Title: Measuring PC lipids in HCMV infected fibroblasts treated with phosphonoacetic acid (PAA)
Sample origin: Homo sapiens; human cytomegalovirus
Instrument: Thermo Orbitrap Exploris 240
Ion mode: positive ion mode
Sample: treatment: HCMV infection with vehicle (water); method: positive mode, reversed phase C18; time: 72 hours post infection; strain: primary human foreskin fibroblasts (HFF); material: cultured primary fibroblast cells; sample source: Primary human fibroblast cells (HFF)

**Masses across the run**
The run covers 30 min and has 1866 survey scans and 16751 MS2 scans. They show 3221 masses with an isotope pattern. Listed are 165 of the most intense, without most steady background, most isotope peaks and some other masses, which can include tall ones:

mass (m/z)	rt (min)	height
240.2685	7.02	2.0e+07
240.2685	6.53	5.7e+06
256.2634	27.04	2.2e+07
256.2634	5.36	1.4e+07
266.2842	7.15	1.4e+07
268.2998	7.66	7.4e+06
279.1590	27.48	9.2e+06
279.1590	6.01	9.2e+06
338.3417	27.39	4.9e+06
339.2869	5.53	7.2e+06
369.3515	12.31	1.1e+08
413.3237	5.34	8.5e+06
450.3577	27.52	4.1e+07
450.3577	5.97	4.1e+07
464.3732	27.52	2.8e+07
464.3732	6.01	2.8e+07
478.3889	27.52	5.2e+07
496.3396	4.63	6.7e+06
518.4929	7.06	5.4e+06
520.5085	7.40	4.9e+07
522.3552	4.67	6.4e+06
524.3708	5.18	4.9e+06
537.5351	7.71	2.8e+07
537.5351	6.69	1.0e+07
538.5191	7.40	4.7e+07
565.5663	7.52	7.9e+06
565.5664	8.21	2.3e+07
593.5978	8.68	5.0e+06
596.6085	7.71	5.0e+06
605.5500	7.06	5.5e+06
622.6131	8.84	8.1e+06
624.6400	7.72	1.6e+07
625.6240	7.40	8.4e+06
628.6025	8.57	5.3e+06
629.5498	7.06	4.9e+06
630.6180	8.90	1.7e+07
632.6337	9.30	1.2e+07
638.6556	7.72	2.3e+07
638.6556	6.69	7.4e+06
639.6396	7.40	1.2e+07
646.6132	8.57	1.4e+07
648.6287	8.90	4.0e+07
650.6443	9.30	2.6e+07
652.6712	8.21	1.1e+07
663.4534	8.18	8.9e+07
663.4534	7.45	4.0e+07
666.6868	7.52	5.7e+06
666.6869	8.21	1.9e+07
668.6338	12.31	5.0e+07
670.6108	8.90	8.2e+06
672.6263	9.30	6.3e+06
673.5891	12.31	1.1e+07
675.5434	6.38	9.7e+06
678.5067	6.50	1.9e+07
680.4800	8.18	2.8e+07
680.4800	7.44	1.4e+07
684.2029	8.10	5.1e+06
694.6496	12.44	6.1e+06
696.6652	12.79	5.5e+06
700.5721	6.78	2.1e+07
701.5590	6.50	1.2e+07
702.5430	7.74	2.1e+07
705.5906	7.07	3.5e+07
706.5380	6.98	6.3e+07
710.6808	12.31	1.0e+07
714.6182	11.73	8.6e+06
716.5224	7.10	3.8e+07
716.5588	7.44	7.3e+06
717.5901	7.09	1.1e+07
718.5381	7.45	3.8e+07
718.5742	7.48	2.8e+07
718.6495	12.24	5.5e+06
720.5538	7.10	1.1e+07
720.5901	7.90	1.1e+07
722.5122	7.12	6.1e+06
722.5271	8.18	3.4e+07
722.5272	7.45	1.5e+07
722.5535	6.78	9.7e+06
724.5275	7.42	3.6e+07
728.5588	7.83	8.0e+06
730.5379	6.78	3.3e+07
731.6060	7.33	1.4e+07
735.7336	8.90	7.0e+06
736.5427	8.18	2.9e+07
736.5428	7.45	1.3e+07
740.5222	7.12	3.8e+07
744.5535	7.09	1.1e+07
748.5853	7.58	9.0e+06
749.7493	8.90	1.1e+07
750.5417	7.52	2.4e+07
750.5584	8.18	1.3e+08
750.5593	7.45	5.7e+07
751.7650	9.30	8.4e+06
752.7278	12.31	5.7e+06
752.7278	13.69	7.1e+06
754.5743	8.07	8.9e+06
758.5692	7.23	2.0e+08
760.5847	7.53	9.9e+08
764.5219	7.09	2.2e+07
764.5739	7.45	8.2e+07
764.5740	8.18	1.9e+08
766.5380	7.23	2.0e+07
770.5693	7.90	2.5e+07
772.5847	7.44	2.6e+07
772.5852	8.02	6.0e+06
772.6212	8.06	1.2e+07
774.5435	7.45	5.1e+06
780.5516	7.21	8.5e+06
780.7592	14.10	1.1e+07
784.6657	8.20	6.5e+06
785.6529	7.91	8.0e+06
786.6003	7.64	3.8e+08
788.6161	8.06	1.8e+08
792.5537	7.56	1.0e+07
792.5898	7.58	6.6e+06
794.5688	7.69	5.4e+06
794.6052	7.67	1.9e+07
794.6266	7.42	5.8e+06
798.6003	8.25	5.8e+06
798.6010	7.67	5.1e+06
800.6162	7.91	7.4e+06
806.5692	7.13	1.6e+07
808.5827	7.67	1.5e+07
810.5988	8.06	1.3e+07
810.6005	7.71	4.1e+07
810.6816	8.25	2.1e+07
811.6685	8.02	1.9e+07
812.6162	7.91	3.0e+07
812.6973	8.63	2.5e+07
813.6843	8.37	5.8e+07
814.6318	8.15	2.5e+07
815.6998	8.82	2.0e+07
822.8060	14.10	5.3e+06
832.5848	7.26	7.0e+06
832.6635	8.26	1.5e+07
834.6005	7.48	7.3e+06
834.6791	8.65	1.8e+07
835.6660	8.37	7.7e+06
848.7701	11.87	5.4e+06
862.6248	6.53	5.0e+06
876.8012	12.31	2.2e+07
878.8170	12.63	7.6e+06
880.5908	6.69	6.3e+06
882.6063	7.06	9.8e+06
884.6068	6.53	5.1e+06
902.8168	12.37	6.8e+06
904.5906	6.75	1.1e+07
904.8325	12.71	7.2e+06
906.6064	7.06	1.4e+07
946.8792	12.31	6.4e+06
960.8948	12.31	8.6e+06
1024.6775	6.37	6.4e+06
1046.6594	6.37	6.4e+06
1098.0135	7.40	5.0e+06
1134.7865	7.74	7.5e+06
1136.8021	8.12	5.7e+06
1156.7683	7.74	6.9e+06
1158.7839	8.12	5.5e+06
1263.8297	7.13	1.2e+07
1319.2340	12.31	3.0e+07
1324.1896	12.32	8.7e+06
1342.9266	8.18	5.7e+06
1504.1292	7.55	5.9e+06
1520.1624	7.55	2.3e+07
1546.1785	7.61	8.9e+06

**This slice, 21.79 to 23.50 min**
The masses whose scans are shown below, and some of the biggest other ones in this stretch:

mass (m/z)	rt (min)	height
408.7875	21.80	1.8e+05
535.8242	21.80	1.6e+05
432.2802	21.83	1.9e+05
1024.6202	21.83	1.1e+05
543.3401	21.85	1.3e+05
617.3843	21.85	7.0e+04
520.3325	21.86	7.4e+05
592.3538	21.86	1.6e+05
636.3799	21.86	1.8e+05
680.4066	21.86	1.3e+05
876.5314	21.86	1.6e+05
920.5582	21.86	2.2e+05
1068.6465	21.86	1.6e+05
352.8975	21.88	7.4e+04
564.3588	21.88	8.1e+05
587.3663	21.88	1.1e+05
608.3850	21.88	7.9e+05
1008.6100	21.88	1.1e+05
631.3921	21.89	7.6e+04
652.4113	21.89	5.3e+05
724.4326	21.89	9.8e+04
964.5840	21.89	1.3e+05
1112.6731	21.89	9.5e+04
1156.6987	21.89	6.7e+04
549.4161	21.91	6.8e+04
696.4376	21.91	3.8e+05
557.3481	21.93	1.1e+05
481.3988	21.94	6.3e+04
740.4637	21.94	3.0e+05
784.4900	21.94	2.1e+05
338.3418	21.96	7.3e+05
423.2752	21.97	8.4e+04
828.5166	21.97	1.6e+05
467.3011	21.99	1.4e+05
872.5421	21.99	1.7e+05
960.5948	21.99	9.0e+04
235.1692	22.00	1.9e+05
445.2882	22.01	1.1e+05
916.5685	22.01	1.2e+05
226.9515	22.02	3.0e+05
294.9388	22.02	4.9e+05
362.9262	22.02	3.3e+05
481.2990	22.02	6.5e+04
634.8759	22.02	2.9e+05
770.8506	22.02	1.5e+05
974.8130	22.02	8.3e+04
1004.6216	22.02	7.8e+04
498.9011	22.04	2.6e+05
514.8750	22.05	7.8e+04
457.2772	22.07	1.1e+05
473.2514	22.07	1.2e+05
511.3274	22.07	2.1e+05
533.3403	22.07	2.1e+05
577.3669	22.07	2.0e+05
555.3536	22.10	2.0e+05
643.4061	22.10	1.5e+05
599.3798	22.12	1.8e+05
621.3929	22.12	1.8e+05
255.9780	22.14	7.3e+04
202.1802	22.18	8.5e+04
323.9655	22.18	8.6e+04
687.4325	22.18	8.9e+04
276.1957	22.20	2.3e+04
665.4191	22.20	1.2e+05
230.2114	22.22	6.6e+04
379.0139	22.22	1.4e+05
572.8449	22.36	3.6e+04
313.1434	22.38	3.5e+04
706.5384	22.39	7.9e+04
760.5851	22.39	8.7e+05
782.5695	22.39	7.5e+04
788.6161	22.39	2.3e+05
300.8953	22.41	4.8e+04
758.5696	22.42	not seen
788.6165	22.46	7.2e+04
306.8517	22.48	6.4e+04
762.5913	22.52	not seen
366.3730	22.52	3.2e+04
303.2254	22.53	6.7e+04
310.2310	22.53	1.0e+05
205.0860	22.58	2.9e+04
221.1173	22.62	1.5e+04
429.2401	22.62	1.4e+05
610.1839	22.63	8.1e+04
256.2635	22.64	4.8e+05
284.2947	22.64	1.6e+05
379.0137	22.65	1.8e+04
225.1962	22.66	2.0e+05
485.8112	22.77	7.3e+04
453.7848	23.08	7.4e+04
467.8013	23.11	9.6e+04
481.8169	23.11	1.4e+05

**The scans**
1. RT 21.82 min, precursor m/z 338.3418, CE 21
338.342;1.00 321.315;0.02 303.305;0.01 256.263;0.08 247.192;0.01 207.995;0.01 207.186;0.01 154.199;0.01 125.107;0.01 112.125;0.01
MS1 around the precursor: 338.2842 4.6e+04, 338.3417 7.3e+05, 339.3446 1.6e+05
C22H44NO+; most likely C22H43NO as [M+H]+. No structure assigned.
Annotated peaks: 256.263 C16H34NO+ loss of C6H10 | 303.305 C22H39+ loss of H2O + NH3 | 321.315 C22H41O+ loss of NH3 | 338.342 C22H44NO+ precursor

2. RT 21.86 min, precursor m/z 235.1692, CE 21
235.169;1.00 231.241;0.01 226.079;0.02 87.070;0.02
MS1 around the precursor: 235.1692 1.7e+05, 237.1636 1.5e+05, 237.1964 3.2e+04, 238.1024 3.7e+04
Best ion formula, uncertain: C15H23O2+. A better scan would help confirm this.

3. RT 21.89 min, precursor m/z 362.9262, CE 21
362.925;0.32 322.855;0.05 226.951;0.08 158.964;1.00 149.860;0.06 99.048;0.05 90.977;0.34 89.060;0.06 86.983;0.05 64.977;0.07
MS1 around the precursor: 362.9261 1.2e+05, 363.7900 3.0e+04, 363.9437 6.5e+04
Likely salt cluster ion.

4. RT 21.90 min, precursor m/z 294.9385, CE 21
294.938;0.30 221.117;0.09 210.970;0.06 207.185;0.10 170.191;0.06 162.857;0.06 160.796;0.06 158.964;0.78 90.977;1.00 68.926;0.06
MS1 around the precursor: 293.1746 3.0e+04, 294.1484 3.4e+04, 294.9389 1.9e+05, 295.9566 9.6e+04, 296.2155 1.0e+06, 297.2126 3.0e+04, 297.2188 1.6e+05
Likely salt cluster ion.

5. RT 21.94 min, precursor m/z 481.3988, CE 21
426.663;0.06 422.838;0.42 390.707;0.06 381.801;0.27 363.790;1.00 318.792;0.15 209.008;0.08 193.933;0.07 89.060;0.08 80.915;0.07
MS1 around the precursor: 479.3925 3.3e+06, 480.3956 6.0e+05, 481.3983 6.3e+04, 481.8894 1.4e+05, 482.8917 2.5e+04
Best ion formula, uncertain: C28H53N2O4+. Another ion of the same compound would help confirm this. Much of the strong signal is not assigned to this ion. The spectrum may be mixed.

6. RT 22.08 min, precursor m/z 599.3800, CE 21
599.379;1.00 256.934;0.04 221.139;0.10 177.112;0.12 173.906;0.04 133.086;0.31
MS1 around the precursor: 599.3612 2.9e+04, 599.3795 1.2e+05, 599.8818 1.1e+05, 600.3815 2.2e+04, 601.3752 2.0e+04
Formula candidates: C32H55O10+ 0.16. The spectrum may be mixed.

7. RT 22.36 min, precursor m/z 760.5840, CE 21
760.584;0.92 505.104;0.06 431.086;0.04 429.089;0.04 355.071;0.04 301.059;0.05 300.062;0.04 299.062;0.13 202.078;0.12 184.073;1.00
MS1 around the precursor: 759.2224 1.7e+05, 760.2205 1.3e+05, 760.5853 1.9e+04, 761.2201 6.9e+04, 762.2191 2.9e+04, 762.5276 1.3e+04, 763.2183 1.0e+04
C42H83NO8P+; most likely C42H82NO8P as [M+H]+. No structure assigned. Class: Glycerophospholipids.
Annotated peaks: 184.073 C5H15NO4P+ | 760.584 C42H83NO8P+ precursor

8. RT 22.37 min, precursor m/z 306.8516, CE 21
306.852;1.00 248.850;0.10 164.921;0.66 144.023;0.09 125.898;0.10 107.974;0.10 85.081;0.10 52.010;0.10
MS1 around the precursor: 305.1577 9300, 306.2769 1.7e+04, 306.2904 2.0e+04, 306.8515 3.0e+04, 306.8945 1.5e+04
Likely inorganic or metal-containing ion. The spectrum may be mixed.

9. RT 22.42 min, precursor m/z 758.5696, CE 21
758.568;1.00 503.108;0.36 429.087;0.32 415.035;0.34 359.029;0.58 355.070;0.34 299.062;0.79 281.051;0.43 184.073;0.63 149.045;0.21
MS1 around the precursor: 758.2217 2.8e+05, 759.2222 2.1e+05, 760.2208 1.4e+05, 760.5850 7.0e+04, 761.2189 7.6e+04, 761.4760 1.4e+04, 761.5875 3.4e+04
PC 34:2, C42H80NO8P, [M+H]+; phosphatidylcholine by its class-specific fragments.
Annotated peaks: 149.045 C5H9O5+ | 184.073 C5H15NO4P+ | 758.568 C42H81NO8P+ precursor

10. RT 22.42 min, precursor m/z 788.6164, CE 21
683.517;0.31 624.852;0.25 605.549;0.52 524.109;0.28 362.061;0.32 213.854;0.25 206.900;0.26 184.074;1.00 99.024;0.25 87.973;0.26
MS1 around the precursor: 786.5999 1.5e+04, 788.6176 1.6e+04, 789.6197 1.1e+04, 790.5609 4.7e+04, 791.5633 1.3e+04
PC 36:1, C44H86NO8P, [M+H]+; phosphatidylcholine by its class-specific fragments.
Annotated peaks: 184.074 C5H15NO4P+ | 605.549 C39H73O4+ loss of C5H14NO4P

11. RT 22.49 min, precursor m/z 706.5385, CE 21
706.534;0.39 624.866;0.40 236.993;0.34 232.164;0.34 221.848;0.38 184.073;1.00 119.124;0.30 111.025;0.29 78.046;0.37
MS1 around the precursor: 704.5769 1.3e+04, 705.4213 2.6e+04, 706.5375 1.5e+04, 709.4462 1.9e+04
Level 3: PC 30:0 | C38H76NO8P | [M+H]+.
Annotated peaks: 184.073 C5H15NO4P+ | 706.534 C38H77NO8P+ precursor

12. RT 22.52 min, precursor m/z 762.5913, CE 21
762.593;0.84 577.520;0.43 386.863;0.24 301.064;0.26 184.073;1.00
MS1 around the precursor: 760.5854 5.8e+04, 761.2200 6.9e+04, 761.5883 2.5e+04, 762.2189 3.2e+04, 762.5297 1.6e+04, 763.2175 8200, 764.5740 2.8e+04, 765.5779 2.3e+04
Likely the lipid PC 34:1 (C42H82NO8P, [M+H]+). What was isolated is the M+2 isotope of that ion.

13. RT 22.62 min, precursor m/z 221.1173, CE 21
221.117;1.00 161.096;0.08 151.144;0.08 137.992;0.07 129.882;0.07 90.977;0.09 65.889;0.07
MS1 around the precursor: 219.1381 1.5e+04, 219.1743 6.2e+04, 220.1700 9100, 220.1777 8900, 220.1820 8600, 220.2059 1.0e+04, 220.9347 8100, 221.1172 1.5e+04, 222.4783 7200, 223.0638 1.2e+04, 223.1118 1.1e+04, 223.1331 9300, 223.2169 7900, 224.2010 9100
Best ion formula, uncertain: C13H17O3+. A better scan would help confirm this.

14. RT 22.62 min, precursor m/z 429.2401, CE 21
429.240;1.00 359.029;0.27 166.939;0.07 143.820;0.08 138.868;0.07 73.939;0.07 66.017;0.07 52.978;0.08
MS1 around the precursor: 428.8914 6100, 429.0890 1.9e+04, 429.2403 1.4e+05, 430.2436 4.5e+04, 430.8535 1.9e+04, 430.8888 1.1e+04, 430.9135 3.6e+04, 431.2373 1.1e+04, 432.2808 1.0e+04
Likely siloxane background ion. A better scan would help confirm this.

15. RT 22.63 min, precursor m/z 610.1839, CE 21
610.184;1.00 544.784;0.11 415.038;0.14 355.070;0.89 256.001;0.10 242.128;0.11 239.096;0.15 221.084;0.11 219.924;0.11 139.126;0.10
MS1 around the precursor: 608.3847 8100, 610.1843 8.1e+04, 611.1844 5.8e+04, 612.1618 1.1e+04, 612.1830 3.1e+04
Likely siloxane background ion. A better scan would help confirm this.

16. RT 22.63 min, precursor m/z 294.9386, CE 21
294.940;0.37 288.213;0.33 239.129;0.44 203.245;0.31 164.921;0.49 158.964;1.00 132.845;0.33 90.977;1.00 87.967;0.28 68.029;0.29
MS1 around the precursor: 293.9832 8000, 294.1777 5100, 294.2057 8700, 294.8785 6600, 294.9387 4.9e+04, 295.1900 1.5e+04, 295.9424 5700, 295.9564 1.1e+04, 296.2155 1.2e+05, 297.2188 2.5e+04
Likely salt cluster ion. A better scan would help confirm this.

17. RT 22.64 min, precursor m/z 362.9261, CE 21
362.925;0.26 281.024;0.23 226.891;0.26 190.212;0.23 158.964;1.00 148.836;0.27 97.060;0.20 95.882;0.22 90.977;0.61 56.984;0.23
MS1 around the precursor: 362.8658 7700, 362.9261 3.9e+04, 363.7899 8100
Likely salt cluster ion.

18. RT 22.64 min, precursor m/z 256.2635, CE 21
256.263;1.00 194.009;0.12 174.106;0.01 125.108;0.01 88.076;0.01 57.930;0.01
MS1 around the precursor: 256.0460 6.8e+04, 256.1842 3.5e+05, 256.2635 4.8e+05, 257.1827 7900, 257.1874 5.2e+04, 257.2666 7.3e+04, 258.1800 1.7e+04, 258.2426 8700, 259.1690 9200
Best ion formula, uncertain: C16H34NO+. May be an in-source fragment.

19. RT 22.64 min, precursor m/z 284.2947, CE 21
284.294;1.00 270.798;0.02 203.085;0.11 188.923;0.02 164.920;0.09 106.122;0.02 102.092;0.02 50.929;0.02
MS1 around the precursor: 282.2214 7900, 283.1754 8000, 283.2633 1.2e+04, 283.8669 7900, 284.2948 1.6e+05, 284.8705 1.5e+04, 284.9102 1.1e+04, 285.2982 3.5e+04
Best ion formula, uncertain: C18H38NO+.

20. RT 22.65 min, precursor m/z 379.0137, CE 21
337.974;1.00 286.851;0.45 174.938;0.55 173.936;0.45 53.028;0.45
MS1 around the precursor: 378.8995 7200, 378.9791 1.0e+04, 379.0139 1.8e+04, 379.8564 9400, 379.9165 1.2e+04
Likely inorganic or metal-containing ion.

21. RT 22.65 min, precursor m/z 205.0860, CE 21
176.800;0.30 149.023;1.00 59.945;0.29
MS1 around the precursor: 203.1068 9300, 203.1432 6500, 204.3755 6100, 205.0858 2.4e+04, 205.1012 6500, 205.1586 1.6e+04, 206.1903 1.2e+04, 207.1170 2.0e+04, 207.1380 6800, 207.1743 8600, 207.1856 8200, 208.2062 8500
Best ion formula, uncertain: C12H13O3+.
Annotated peaks: 149.023 C8H5O3+ loss of C4H8

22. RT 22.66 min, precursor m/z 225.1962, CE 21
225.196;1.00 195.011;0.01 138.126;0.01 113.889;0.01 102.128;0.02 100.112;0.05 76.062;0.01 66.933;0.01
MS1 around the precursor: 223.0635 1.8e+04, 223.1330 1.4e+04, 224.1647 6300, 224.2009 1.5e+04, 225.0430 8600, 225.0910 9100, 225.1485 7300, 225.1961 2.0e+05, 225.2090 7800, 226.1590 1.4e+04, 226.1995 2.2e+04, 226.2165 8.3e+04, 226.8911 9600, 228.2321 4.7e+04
C13H25N2O+; most likely C13H24N2O as [M+H]+. No structure assigned.
Annotated peaks: 100.112 C6H14N+ loss of C7H11NO | 102.128 C6H16N+ loss of C7H9NO | 225.196 C13H25N2O+ precursor
Chance of each structure for C13H24N2O [M+H]+: Dicyclohexylurea, O=C(NC1CCCCC1)NC1CCCCC1, p=0.38 | not listed, p=0.62

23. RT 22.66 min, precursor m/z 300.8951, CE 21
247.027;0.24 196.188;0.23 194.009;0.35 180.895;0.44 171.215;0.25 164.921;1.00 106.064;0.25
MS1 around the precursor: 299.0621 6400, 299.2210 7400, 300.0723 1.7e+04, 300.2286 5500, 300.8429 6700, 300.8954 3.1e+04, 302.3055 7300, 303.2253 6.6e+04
Likely inorganic or metal-containing ion. A better scan would help confirm this.

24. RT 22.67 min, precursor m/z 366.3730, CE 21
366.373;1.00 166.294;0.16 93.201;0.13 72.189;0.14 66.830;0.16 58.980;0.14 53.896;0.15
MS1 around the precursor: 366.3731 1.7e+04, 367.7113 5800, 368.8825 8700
Best ion formula, uncertain: C24H48NO+. A better scan would help confirm this.

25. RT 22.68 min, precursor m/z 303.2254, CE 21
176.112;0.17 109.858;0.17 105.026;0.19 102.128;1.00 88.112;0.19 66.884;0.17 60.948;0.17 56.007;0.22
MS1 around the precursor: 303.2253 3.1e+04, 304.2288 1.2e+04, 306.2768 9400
Unknown.

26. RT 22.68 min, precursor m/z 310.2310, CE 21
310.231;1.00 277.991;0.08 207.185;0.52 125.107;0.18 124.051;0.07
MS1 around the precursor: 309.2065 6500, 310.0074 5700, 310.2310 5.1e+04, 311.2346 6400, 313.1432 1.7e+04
[M+H]+ of C17H31N3S; best candidate, uncertain: N,N'-dicyclohexylthiomorpholine-4-carboximidamide, C1CCC(N=C(NC2CCCCC2)N2CCSCC2)CC1. A better scan would help confirm this.
Annotated peaks: 125.107 C7H13N2+ loss of C10H19NS | 207.185 C13H23N2+ loss of C4H9NS | 310.231 C17H32N3S+ precursor
Chance of each structure for C17H31N3S [M+H]+: N,N'-dicyclohexylthiomorpholine-4-carboximidamide, C1CCC(N=C(NC2CCCCC2)N2CCSCC2)CC1, p=0.52 | not listed, p=0.48

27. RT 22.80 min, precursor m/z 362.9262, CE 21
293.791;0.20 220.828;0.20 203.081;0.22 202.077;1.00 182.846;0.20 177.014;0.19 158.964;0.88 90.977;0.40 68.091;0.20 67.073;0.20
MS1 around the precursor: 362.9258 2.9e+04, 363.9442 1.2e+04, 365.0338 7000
Likely salt cluster ion.

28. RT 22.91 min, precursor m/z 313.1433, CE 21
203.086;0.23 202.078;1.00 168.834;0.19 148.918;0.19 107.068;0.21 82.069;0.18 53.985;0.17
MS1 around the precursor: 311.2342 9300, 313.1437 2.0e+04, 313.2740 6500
Best ion formula, uncertain: C19H21O4+.
Annotated peaks: 202.078 C16H10+• | 203.086 C16H11+

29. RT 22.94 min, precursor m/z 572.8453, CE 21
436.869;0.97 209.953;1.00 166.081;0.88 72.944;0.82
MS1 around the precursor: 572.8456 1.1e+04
Likely inorganic or metal-containing ion.

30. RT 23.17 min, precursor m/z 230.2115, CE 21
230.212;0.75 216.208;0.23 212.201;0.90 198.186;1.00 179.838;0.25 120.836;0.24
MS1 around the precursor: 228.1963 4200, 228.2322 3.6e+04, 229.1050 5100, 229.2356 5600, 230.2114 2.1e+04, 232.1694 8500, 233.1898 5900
C13H28NO2+; most likely C13H27NO2 as [M+H]+. No structure assigned.
Annotated peaks: 198.186 C12H24NO+ loss of CH4O | 212.201 C13H26NO+ loss of H2O | 230.212 C13H28NO2+ precursor

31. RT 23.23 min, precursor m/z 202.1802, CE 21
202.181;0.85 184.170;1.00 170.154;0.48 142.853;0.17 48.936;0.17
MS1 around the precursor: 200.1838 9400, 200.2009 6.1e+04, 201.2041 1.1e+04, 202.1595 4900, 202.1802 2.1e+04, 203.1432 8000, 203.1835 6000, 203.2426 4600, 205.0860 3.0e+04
C11H24NO2+; most likely C11H23NO2 as [M+H]+. No structure assigned.
Annotated peaks: 170.154 C10H20NO+ loss of CH4O | 184.170 C11H22NO+ loss of H2O | 202.181 C11H24NO2+ precursor
Chance of each structure for C11H23NO2 [M+H]+: 11-aminoundecanoicacid, NCCCCCCCCCCC(=O)O, p=0.30 | not listed, p=0.70

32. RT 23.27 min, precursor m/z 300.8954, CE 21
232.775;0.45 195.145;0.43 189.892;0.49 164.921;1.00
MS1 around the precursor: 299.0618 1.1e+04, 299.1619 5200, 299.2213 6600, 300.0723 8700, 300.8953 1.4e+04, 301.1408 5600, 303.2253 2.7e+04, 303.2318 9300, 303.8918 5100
Likely inorganic or metal-containing ion.

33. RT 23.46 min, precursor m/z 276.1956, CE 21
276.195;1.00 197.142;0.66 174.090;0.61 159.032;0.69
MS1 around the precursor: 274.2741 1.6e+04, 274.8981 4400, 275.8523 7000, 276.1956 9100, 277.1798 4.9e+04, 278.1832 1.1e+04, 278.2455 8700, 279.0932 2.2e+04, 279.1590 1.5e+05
Best ion formula, uncertain: C17H26NO2+. Another ion of the same compound would help confirm this.

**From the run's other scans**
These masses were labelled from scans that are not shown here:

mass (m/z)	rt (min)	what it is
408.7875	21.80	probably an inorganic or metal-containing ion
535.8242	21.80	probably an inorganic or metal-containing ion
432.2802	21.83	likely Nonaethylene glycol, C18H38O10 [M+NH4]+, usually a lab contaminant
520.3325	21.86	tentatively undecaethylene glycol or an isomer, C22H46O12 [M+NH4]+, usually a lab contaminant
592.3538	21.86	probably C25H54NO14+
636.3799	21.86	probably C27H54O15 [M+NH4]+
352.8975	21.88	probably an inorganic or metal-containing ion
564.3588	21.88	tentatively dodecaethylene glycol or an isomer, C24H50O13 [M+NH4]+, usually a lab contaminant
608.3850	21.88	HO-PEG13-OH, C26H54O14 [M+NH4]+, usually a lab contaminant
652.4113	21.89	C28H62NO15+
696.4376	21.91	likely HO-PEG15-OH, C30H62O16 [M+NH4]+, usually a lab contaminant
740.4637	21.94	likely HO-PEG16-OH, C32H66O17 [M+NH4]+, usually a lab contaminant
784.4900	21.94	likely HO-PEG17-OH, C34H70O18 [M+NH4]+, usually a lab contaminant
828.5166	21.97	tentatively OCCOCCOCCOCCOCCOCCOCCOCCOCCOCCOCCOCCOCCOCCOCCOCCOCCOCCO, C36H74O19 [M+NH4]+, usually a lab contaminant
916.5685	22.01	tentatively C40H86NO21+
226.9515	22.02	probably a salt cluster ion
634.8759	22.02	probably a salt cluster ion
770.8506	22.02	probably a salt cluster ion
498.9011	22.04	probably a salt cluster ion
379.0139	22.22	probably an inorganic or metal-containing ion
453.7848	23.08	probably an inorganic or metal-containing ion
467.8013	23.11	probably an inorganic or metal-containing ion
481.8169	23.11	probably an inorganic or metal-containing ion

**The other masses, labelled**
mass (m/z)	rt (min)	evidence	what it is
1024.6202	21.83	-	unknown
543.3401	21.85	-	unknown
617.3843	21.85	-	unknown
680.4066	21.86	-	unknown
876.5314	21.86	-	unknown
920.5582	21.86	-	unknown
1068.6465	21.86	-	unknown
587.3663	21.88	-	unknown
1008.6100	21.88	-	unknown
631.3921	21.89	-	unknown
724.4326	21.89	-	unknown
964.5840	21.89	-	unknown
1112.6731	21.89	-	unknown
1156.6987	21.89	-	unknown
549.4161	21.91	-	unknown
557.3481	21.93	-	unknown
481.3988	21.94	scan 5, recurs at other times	tentatively C28H53N2O4+ (the spectrum may be mixed) (perhaps background, or a peak's tail)
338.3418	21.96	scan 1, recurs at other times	probably C22H43NO [M+H]+ (perhaps background, or a peak's tail)
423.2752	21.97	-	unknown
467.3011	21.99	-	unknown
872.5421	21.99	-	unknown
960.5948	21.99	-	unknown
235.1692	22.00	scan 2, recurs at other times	tentatively C15H23O2+ (perhaps background, or a peak's tail)
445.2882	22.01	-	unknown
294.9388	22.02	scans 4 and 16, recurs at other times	probably a salt cluster ion (perhaps background, or a peak's tail)
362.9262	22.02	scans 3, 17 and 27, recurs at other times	probably a salt cluster ion (perhaps background, or a peak's tail)
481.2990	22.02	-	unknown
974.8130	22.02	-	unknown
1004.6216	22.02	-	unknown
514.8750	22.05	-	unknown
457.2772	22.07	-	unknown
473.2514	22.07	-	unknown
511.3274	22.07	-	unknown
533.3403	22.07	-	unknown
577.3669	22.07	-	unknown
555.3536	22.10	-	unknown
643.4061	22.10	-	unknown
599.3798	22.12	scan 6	unknown
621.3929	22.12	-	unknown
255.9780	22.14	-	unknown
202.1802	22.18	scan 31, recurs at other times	probably C11H23NO2 [M+H]+ (perhaps background, or a peak's tail)
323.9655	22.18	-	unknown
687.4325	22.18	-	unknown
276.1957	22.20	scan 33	tentatively C17H26NO2+
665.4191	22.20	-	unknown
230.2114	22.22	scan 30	probably C13H27NO2 [M+H]+
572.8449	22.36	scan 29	probably an inorganic or metal-containing ion
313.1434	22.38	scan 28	tentatively C19H21O4+
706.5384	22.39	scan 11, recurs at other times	PC 30:0, C38H76NO8P [M+H]+ (perhaps background, or a peak's tail)
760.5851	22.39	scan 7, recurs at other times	probably C42H82NO8P [M+H]+ (perhaps background, or a peak's tail)
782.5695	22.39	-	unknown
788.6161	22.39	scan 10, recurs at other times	PC 36:1, C44H86NO8P [M+H]+ (perhaps background, or a peak's tail)
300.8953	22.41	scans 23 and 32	probably an inorganic or metal-containing ion
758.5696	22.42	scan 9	PC 34:2, C42H80NO8P [M+H]+ (not in the survey scan, so doubtful)
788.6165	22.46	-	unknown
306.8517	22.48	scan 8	probably an inorganic or metal-containing ion
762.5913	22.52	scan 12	perhaps an isotope peak of C42H83NO8P+ (not in the survey scan, so doubtful)
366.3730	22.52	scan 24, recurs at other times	tentatively C24H48NO+ (perhaps background, or a peak's tail)
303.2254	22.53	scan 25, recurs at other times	unknown (perhaps background, or a peak's tail)
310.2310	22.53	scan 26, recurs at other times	tentatively N,N'-dicyclohexylthiomorpholine-4-carboximidamide, C17H31N3S [M+H]+ (perhaps background, or a peak's tail)
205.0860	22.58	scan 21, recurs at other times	tentatively C12H13O3+ (perhaps background, or a peak's tail)
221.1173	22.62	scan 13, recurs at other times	tentatively C13H17O3+ (perhaps background, or a peak's tail)
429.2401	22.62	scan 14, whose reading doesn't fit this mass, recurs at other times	unknown (perhaps background, or a peak's tail)
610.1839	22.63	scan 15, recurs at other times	probably a siloxane background ion (perhaps background, or a peak's tail)
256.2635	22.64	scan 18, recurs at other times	tentatively C16H34NO+ (perhaps background, or a peak's tail)
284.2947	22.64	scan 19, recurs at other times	tentatively C18H38NO+ (perhaps background, or a peak's tail)
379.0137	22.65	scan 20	probably an inorganic or metal-containing ion
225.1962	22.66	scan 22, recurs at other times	probably C13H24N2O [M+H]+ (perhaps background, or a peak's tail)
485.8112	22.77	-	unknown